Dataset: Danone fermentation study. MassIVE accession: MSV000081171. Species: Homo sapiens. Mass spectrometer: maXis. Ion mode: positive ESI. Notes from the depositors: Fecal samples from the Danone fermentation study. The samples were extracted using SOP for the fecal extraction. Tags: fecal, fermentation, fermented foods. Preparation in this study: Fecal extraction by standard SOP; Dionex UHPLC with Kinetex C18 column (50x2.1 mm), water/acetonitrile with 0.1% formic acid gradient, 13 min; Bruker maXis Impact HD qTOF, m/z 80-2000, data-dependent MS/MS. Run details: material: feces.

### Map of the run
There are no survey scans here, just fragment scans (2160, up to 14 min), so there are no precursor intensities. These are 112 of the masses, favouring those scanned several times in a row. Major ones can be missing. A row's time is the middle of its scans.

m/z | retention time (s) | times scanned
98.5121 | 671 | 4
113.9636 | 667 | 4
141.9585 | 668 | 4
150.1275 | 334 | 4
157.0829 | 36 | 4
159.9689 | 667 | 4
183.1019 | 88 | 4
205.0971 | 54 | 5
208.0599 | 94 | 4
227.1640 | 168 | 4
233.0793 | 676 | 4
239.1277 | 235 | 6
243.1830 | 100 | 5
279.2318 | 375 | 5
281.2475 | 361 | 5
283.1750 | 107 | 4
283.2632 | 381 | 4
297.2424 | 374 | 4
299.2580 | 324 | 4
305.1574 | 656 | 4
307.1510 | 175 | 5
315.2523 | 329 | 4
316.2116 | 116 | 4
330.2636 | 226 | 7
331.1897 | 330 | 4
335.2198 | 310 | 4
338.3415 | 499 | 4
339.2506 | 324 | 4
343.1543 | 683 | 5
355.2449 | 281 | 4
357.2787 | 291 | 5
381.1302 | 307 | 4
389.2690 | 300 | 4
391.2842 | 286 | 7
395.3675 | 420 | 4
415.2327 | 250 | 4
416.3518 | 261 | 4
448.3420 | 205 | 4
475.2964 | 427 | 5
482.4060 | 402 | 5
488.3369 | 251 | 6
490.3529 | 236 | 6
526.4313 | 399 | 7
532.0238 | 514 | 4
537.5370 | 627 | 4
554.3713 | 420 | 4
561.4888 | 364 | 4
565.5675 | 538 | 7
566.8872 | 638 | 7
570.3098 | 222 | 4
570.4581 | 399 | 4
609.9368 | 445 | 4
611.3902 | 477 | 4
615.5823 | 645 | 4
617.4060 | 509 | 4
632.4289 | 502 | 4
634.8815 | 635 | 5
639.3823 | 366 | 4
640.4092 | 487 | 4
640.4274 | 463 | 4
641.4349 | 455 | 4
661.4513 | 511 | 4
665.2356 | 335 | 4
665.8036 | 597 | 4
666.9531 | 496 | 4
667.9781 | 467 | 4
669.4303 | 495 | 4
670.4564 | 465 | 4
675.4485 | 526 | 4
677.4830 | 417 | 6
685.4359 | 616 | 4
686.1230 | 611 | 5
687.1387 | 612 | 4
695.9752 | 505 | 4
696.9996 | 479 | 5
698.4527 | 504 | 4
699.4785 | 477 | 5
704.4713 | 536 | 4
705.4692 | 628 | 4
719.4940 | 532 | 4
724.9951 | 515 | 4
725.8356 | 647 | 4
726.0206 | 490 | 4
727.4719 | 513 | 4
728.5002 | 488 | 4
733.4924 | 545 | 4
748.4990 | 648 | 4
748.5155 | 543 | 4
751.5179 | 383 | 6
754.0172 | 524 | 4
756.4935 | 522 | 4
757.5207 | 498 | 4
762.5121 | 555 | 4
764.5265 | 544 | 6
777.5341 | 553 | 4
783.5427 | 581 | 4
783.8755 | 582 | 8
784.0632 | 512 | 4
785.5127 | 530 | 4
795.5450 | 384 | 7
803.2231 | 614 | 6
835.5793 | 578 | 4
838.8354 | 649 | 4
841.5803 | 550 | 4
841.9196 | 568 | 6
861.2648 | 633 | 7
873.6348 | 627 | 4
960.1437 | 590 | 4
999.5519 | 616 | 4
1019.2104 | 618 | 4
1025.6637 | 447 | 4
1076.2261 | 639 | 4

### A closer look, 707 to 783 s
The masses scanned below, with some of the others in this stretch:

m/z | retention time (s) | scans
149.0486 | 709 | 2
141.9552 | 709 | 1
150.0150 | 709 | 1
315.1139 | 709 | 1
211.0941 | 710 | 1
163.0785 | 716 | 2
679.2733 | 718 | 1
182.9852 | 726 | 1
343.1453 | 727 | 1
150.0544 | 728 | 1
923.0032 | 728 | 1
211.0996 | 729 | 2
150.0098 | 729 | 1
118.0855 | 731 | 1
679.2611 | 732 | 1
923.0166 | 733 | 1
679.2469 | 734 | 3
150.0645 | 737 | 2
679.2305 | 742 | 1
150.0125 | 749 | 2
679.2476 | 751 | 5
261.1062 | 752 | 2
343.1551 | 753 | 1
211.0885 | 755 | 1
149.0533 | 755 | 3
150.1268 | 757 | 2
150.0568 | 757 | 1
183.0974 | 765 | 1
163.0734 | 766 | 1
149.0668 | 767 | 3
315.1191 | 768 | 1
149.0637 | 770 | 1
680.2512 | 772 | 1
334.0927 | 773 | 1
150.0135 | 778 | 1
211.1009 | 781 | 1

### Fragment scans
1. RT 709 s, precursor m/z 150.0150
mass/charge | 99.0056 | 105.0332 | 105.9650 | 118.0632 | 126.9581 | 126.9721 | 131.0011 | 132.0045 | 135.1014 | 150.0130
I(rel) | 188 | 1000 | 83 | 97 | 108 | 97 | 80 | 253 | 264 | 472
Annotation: Precursor loses H2O to 132.0045.

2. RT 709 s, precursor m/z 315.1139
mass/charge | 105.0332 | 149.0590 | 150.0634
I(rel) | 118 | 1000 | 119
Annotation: Candidate ion formulas, none certain: C19H20ClO2+, score 0.10.

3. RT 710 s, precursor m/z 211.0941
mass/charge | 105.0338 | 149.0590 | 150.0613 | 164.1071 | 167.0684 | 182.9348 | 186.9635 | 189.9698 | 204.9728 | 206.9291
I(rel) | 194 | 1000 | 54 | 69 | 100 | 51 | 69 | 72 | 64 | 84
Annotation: Tentative composition C9H16NaO4+. This scan alone may not settle the call.

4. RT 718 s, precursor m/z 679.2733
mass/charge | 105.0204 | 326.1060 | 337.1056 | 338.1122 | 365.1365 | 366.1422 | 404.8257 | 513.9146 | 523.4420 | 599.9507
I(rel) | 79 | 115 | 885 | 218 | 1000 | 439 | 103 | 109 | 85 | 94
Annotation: Tentative composition C35H44NaO12+. This scan alone may not settle the call.
Assigned peaks:
  m/z 365.1365 C20H22NaO5+
  m/z 338.1122 C18H19NaO5+•
  m/z 337.1056 C20H17O5+

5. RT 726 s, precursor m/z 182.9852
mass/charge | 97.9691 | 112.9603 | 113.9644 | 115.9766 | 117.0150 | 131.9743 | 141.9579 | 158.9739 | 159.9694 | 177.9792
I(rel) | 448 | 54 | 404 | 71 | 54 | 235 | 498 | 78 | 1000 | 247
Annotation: Likely inorganic or metal-containing ion.

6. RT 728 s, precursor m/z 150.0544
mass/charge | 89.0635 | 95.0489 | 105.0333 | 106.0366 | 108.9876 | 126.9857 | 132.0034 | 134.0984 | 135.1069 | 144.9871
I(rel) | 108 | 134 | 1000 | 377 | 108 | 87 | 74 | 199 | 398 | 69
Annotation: Tentative composition C8H8NO2+. This scan alone may not settle the call.

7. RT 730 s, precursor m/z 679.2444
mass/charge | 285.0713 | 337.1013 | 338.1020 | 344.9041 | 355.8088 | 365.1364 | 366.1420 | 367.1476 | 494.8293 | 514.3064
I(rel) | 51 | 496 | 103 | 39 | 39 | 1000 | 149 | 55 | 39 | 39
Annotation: C35H35N8O5S+; most likely C35H34N8O5S as [M+H]+. No structure assigned. This scan alone may not settle the call.
Structure candidates for C35H34N8O5S [M+H]+, most likely first:
  [C-]#[N+]C(=Cc1cc2c(s1)-c1ccc(N(C)CCOC(=O)NCc3ccc(COc4nc(N)nc5nc[nH]c45)cc3)cc1C2(C)C)C(=O)OC (28%)
  COC(=O)C(C#N)=Cc1cc2c(s1)-c1ccc(N(C)CCOC(=O)NCc3ccc(COc4nc(N)nc5nc[nH]c45)cc3)cc1C2(C)C (15%)
  not listed (57%)

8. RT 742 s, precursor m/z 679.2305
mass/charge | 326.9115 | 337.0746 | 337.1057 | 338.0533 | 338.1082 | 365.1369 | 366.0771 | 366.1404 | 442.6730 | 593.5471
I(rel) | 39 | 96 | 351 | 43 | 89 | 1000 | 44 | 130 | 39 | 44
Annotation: Candidate ion formulas, none certain: C27H43N4O12S2+, score 0.10.

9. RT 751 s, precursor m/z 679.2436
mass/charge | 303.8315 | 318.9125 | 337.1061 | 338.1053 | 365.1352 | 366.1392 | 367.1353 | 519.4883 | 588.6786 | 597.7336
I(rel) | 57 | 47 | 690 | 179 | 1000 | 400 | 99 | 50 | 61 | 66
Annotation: Tentative composition C35H35N8O5S+. This scan alone may not settle the call.
Structure candidates for C35H34N8O5S [M+H]+, most likely first:
  [C-]#[N+]C(=Cc1cc2c(s1)-c1ccc(N(C)CCOC(=O)NCc3ccc(COc4nc(N)nc5nc[nH]c45)cc3)cc1C2(C)C)C(=O)OC (19%)
  COC(=O)C(C#N)=Cc1cc2c(s1)-c1ccc(N(C)CCOC(=O)NCc3ccc(COc4nc(N)nc5nc[nH]c45)cc3)cc1C2(C)C (8%)
  not listed (73%)
Assigned peaks:
  m/z 367.1353 C22H23O3S+
  m/z 338.1053 C16H20NO5S+
  m/z 337.1061 C20H17O5+

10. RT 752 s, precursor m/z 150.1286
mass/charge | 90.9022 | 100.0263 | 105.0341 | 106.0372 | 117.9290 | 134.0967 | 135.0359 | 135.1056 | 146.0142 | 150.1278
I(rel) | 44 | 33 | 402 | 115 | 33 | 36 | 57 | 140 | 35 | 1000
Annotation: Tentative composition C10H16N+.

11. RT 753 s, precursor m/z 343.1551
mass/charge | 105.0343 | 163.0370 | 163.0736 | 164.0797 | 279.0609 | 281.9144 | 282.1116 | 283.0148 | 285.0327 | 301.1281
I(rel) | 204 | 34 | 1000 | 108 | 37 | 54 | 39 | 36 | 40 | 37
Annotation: Tentative composition C20H23O5+. This scan alone may not settle the call. Some main peaks are unassigned, so the spectrum may be mixed.

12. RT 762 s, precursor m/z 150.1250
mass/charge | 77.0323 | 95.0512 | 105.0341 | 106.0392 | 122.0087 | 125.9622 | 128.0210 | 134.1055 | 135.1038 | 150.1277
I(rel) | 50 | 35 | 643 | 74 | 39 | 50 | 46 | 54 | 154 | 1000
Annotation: Tentative composition C10H16N+.

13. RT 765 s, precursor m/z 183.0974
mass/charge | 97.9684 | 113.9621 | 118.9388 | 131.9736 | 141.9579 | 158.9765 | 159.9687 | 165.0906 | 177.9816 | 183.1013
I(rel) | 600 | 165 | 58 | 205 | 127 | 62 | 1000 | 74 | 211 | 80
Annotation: Likely inorganic or metal-containing ion.

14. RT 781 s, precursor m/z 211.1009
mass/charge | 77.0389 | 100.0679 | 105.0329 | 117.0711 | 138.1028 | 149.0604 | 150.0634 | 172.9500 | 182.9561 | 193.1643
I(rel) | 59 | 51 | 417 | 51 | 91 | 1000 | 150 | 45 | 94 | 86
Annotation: Small ions: 138.1028 C7H12N3+, 77.0389 C6H5+.

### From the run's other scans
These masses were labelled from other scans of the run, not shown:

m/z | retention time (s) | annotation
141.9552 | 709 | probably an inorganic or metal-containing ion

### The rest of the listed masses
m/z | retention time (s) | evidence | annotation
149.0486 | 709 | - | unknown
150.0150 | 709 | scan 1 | unknown
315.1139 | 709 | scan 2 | unknown
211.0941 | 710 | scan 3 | tentatively C9H16NaO4+
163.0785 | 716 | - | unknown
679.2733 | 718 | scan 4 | tentatively C35H44NaO12+
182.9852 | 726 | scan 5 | probably an inorganic or metal-containing ion
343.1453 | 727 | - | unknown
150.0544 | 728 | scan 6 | tentatively C8H8NO2+
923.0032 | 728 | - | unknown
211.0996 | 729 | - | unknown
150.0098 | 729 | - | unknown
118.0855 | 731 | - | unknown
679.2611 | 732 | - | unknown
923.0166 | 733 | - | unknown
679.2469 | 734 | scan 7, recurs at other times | probably C35H34N8O5S [M+H]+ (perhaps background, or a peak's tail)
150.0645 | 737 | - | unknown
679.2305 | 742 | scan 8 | unknown
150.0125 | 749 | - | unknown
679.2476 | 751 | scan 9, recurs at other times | tentatively C35H35N8O5S+ (perhaps background, or a peak's tail)
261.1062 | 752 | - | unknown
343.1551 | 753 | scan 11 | tentatively C20H23O5+ (the spectrum may be mixed)
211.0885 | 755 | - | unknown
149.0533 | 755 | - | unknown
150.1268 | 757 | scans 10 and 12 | tentatively C10H16N+
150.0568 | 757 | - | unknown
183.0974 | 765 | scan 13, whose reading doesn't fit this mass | unknown
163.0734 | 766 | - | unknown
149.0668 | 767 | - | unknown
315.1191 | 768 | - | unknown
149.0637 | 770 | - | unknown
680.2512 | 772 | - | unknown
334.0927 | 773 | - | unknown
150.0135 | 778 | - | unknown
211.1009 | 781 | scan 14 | unknown